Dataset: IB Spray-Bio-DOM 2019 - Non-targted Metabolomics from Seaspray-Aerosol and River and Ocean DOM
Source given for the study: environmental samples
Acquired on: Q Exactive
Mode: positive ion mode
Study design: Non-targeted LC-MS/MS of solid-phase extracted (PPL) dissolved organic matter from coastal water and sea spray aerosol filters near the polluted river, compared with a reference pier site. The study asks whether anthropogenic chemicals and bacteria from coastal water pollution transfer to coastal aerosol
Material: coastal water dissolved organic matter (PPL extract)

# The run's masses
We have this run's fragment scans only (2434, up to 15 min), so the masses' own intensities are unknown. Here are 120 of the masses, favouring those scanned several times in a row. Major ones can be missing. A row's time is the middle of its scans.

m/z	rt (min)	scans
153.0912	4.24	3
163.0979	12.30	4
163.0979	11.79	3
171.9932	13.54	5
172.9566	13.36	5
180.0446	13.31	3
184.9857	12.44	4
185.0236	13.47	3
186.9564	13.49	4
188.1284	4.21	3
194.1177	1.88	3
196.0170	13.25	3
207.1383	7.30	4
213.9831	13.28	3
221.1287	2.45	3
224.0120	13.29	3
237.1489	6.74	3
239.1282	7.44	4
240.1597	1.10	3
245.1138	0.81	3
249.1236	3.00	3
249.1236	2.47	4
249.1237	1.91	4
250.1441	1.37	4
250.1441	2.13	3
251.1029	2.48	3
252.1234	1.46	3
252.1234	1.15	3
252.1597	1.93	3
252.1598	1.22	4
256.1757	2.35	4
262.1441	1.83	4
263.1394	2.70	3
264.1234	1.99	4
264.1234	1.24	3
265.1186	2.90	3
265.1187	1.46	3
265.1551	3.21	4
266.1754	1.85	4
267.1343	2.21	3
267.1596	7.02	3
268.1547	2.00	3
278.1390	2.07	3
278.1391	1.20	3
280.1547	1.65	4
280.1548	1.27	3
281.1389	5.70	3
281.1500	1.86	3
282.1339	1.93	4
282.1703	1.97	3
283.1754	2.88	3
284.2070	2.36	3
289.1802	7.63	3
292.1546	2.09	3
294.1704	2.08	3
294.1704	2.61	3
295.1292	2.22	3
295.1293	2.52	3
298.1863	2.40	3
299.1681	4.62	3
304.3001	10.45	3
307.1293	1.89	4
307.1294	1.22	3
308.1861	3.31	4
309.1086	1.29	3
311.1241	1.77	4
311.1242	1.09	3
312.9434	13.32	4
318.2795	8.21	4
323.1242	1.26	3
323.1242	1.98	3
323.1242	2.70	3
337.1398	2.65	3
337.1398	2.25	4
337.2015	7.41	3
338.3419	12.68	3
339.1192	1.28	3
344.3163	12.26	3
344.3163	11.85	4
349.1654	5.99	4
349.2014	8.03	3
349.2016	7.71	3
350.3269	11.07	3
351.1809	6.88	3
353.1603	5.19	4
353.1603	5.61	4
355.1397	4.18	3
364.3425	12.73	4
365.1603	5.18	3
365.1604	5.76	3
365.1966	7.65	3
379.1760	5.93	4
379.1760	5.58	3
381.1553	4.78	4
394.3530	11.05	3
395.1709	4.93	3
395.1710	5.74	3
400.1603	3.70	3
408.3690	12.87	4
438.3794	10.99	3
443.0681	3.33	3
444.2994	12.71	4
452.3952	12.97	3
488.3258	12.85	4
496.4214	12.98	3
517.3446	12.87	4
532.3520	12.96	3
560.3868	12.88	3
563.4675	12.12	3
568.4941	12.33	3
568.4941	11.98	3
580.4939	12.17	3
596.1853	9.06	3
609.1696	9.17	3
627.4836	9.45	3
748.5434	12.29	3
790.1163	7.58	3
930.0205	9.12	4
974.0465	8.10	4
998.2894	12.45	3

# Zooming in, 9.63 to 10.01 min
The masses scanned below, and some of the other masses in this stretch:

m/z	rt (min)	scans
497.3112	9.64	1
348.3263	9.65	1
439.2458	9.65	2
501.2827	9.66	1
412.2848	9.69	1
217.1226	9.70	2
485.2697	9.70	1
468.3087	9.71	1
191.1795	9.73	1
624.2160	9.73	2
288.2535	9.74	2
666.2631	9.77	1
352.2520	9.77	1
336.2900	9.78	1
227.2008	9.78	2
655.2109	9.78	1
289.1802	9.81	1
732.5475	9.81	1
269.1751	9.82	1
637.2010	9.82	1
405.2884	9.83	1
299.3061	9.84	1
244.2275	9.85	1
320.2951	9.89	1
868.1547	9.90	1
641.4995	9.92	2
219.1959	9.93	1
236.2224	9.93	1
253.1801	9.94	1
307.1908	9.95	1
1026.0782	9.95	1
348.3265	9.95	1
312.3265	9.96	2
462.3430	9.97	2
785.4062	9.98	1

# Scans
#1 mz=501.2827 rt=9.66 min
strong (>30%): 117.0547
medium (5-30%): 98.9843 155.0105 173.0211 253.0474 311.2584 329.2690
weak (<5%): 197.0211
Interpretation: Tentatively the lipid LPG 16:0;O (C22H45O10P, [M+H]+). (p = 0.63).
Fragment ions: m/z 329.2690 C19H37O4+; m/z 311.2584 C19H35O3+; m/z 253.0474 C8H14O7P+; m/z 197.0211 C5H10O6P+; m/z 173.0211 C3H10O6P+; m/z 155.0105 C3H8O5P+; m/z 117.0547 C5H9O3+; m/z 98.9843 H4O4P+

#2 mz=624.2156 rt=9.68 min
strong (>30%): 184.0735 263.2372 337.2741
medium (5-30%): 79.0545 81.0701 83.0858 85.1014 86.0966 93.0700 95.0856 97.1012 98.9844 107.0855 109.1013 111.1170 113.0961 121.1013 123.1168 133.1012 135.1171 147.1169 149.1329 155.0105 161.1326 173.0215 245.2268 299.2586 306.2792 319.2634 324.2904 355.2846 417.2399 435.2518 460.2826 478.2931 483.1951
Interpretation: Small ions: 161.1326 C12H17+, 149.1329 C11H17+, 147.1169 C11H15+, 135.1171 C10H15+, 133.1012 C10H13+, 123.1168 C9H15+, 121.1013 C9H13+, 113.0961 C7H13O+, 111.1170 C8H15+, 109.1013 C8H13+, 107.0855 C8H11+, 97.1012 C7H13+, 95.0856 C7H11+, 93.0700 C7H9+, 86.0966 C5H12N+, 85.1014 C6H13+, 83.0858 C6H11+, 81.0701 C6H9+, 79.0545 C6H7+.

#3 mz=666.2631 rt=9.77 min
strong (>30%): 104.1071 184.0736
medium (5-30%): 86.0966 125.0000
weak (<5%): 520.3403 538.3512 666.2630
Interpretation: Small ions: 104.1071 C5H14NO+, 86.0966 C5H12N+.

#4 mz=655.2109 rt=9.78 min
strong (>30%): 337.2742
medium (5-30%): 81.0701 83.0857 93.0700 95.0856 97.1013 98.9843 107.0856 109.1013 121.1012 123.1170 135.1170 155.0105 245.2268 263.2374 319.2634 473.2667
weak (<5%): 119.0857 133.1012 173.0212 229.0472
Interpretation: Small ions: 135.1170 C10H15+, 123.1170 C9H15+, 121.1012 C9H13+, 109.1013 C8H13+, 107.0856 C8H11+, 97.1013 C7H13+, 95.0856 C7H11+, 93.0700 C7H9+, 83.0857 C6H11+, 81.0701 C6H9+.

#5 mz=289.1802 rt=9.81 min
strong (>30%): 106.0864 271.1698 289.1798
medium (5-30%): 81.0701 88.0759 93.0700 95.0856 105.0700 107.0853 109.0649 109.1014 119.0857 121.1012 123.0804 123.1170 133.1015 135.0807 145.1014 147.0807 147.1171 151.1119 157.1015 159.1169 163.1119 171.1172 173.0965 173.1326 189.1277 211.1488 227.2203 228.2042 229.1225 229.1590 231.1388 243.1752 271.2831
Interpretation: Composition C18H25O3+; not identified further. (p = 0.99).
Fragment ions: m/z 289.1798 precursor; m/z 271.1698 C18H23O2+ (H2O lost); m/z 243.1752 C17H23O+ (CH2O2 lost); m/z 231.1388 C15H19O2+ (C3H6O lost); m/z 229.1590 C16H21O+ (C2H4O2 lost); m/z 229.1225 C15H17O2+ (C3H8O lost); m/z 211.1488 C16H19+ (C2H6O3 lost); m/z 189.1277 C13H17O+; m/z 173.1326 C13H17+; m/z 173.0965 C12H13O+; m/z 171.1172 C13H15+; m/z 163.1119 C11H15O+; m/z 159.1169 C12H15+; m/z 157.1015 C12H13+; m/z 151.1119 C10H15O+; m/z 147.1171 C11H15+; m/z 147.0807 C10H11O+; m/z 145.1014 C11H13+; m/z 135.0807 C9H11O+; m/z 133.1015 C10H13+; m/z 123.1170 C9H15+; m/z 123.0804 C8H11O+; m/z 121.1012 C9H13+; m/z 119.0857 C9H11+; m/z 109.1014 C8H13+; m/z 109.0649 C7H9O+; m/z 107.0853 C8H11+; m/z 105.0700 C8H9+; m/z 95.0856 C7H11+; m/z 93.0700 C7H9+; m/z 81.0701 C6H9+

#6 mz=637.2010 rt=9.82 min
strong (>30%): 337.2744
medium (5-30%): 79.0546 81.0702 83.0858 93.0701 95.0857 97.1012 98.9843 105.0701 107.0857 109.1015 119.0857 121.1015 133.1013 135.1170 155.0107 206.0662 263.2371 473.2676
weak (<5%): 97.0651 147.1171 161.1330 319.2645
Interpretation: Formula candidates: C25H38N2O15P+, score 0.16. Small ions: 135.1170 C10H15+, 133.1013 C10H13+, 121.1015 C9H13+, 119.0857 C9H11+, 109.1015 C8H13+, 107.0857 C8H11+, 105.0701 C8H9+, 97.1012 C7H13+, 95.0857 C7H11+, 93.0701 C7H9+, 83.0858 C6H11+, 81.0702 C6H9+, 79.0546 C6H7+.

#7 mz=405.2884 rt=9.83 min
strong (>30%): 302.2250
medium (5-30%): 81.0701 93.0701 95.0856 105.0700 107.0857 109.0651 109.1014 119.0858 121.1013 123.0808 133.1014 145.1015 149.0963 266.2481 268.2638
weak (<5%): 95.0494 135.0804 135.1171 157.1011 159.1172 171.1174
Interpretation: Small ions: 149.0963 C10H13O+, 145.1015 C11H13+, 133.1014 C10H13+, 123.0808 C8H11O+, 121.1013 C9H13+, 119.0858 C9H11+, 109.1014 C8H13+, 109.0651 C7H9O+, 107.0857 C8H11+, 105.0700 C8H9+, 95.0856 C7H11+, 93.0701 C7H9+, 81.0701 C6H9+.

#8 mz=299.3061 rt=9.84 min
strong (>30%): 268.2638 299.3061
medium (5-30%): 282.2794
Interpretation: [M+H]+ of C18H38N2O; a weak lead is N-[3-(methylamino)propyl]tetradecanamide, CCCCCCCCCCCCCC(=O)NCCCNC or something close to it. (p = 0.66).
Fragment ions: m/z 299.3061 precursor; m/z 282.2794 C18H36NO+ (NH3 lost); m/z 268.2638 C17H34NO+ (CH5N lost)

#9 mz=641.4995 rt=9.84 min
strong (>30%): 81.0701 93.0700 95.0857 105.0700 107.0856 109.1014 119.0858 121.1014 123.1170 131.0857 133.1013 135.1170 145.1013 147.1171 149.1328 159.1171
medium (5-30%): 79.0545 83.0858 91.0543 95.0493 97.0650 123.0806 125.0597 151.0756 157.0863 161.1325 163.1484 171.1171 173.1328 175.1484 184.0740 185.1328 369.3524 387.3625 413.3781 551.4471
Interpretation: Ion C37H69O8+, likely [M+H]+ of C37H68O8; structure open. (p = 0.89).
Fragment ions: m/z 551.4471 C37H59O3+; m/z 387.3625 C27H47O+; m/z 185.1328 C14H17+; m/z 175.1484 C13H19+; m/z 173.1328 C13H17+; m/z 171.1171 C13H15+; m/z 163.1484 C12H19+; m/z 161.1325 C12H17+; m/z 159.1171 C12H15+; m/z 157.0863 C8H13O3+; m/z 151.0756 C9H11O2+; m/z 149.1328 C11H17+; m/z 147.1171 C11H15+; m/z 145.1013 C11H13+; m/z 135.1170 C10H15+; m/z 133.1013 C10H13+; m/z 131.0857 C10H11+; m/z 125.0597 C7H9O2+; m/z 123.1170 C9H15+; m/z 123.0806 C8H11O+; m/z 121.1014 C9H13+; m/z 119.0858 C9H11+; m/z 109.1014 C8H13+; m/z 107.0856 C8H11+; m/z 105.0700 C8H9+; m/z 97.0650 C6H9O+; m/z 95.0857 C7H11+; m/z 95.0493 C6H7O+; m/z 93.0700 C7H9+; m/z 91.0543 C7H7+; m/z 83.0858 C6H11+; m/z 81.0701 C6H9+; m/z 79.0545 C6H7+

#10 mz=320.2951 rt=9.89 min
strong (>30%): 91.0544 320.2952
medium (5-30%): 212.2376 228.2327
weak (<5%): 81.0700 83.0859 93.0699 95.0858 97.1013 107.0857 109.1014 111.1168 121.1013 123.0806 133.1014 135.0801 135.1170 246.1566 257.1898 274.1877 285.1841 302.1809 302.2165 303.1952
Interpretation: Ion C21H38NO+, likely [M]+ of C21H38NO; structure open. (p = 0.84).
Ranked candidates for C21H38NO [M]+: benzyl-(2-hydroxydodecyl)-dimethylazanium, CCCCCCCCCCC(O)C[N+](C)(C)Cc1ccccc1: 41%; not listed: 59%
Fragment ions: m/z 320.2952 precursor; m/z 228.2327 C14H30NO+ (C7H8 lost); m/z 212.2376 C14H30N+; m/z 135.1170 C10H15+; m/z 135.0801 C9H11O+; m/z 133.1014 C10H13+; m/z 123.0806 C8H11O+; m/z 121.1013 C9H13+; m/z 111.1168 C8H15+; m/z 109.1014 C8H13+; m/z 107.0857 C8H11+; m/z 97.1013 C7H13+; m/z 95.0858 C7H11+; m/z 93.0699 C7H9+; m/z 91.0544 C7H7+; m/z 83.0859 C6H11+; m/z 81.0700 C6H9+

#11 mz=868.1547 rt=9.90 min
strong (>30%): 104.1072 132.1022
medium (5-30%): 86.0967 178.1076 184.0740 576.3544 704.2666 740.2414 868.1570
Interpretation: Small ions: 132.1022 C6H14NO2+, 104.1072 C5H14NO+, 86.0967 C5H12N+.

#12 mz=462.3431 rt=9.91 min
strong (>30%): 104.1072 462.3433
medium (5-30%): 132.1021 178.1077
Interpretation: [M+H]+ of C24H47NO7; a weak lead is LDGCC 14:0, CCCCCCCCCCCCCC(=O)OCC(O)COC(OCC[N+](C)(C)C)C(=O)[O-] or something close to it. (p = 0.63).
Fragment ions: m/z 462.3433 precursor; m/z 178.1077 C7H16NO4+; m/z 132.1021 C6H14NO2+; m/z 104.1072 C5H14NO+

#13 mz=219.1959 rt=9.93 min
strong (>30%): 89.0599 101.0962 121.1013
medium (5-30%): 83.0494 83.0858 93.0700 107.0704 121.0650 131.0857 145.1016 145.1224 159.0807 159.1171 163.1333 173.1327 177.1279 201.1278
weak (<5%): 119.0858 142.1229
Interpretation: [M+H]+ of C12H26O3; a weak lead is 1-[2-(2-butoxyethoxy)ethoxy]butane, CCCCOCCOCCOCCCC or something close to it. (p = 0.50). Class: Organooxygen compounds.
Fragment ions: m/z 163.1333 C8H19O3+ (C4H8 lost); m/z 145.1224 C8H17O2+ (C4H10O lost); m/z 121.1013 C9H13+; m/z 107.0704 C4H11O3+; m/z 101.0962 C6H13O+; m/z 93.0700 C7H9+; m/z 83.0858 C6H11+; m/z 83.0494 C5H7O+

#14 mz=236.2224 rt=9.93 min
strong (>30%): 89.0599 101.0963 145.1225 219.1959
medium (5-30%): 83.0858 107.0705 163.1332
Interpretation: Appears at about the same time as scan 13, and together they fit one molecule, C12H26O3, as [M+H]+ there and [M+NH4]+ here. [M+NH4]+ of C12H26O3, probably 1-[2-(2-butoxyethoxy)ethoxy]butane, CCCCOCCOCCOCCCC. (p = 0.80).
Ranked candidates for C12H26O3 [M+NH4]+: 1-[2-(2-butoxyethoxy)ethoxy]butane, CCCCOCCOCCOCCCC: 80%; not listed: 20%
Fragment ions: m/z 219.1959 C12H27O3+ (NH3 lost); m/z 163.1332 C8H19O3+ (C4H11N lost); m/z 107.0705 C4H11O3+; m/z 101.0963 C6H13O+; m/z 83.0858 C6H11+

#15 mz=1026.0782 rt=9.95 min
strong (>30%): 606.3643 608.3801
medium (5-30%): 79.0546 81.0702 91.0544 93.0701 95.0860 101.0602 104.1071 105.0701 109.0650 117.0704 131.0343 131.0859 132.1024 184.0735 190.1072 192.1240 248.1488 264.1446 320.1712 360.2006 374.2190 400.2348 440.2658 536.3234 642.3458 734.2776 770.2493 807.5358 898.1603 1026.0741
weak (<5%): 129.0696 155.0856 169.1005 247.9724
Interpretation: Small ions: 132.1024 C6H14NO2+, 131.0859 C10H11+, 131.0343 C5H7O4+, 117.0704 C9H9+, 109.0650 C7H9O+, 105.0701 C8H9+, 104.1071 C5H14NO+, 101.0602 C5H9O2+, 95.0860 C7H11+, 93.0701 C7H9+, 91.0544 C7H7+, 81.0702 C6H9+, 79.0546 C6H7+.

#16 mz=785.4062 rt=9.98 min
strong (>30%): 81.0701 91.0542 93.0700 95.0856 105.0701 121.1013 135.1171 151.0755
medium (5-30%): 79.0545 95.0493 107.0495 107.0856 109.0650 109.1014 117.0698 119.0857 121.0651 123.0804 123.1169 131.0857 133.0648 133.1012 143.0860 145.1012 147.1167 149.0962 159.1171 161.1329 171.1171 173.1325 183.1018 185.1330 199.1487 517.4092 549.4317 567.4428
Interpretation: Small ions: 173.1325 C13H17+, 171.1171 C13H15+, 161.1329 C12H17+, 159.1171 C12H15+, 149.0962 C10H13O+, 147.1167 C11H15+, 145.1012 C11H13+, 143.0860 C11H11+, 135.1171 C10H15+, 133.1012 C10H13+, 131.0857 C10H11+, 123.1169 C9H15+, 123.0804 C8H11O+, 121.1013 C9H13+, 121.0651 C8H9O+, 119.0857 C9H11+, 117.0698 C9H9+, 109.1014 C8H13+, 109.0650 C7H9O+, 107.0856 C8H11+, 107.0495 C7H7O+, 105.0701 C8H9+, 95.0856 C7H11+, 95.0493 C6H7O+, 93.0700 C7H9+, 91.0542 C7H7+, 81.0701 C6H9+, 79.0545 C6H7+.

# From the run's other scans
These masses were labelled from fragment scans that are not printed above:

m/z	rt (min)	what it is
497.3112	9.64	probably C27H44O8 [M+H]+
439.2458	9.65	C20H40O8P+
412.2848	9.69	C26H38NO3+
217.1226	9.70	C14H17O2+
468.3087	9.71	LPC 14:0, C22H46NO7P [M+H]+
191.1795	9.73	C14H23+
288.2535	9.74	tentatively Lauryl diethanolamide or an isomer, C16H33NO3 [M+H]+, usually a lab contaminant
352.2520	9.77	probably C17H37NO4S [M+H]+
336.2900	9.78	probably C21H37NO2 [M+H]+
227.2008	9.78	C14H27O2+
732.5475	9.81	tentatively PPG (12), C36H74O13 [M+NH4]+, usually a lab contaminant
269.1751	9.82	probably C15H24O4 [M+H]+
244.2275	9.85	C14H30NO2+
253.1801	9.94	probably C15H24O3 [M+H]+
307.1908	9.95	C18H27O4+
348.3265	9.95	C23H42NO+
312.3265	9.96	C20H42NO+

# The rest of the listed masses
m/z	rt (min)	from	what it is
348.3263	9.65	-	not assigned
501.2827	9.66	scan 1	tentatively LPG 16:0;O, C22H45O10P [M+H]+
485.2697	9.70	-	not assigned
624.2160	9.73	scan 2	not assigned
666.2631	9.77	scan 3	not assigned
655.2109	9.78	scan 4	not assigned
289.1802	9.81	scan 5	C18H25O3+
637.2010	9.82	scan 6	not assigned
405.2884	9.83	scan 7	not assigned
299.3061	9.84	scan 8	tentatively N-[3-(methylamino)propyl]tetradecanamide or an isomer, C18H38N2O [M+H]+, usually a lab contaminant
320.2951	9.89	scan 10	probably C21H38NO [M]+
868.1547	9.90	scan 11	not assigned
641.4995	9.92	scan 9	probably C37H68O8 [M+H]+
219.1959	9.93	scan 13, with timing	probably [M+H]+ of the molecule that gives 236.2224 (likely 1-[2-(2-butoxyethoxy)ethoxy]butane), usually a lab contaminant
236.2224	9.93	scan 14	likely 1-[2-(2-butoxyethoxy)ethoxy]butane, C12H26O3 [M+NH4]+, usually a lab contaminant
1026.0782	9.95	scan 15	not assigned
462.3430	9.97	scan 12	tentatively LDGCC 14:0 or an isomer, C24H47NO7 [M+H]+
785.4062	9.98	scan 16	not assigned

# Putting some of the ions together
- At 9.93 min, 2 masses probably come from one molecule, likely 1-[2-(2-butoxyethoxy)ethoxy]butane (C12H26O3), usually a lab contaminant: 236.2224 [M+NH4]+ and 219.1959 [M+H]+.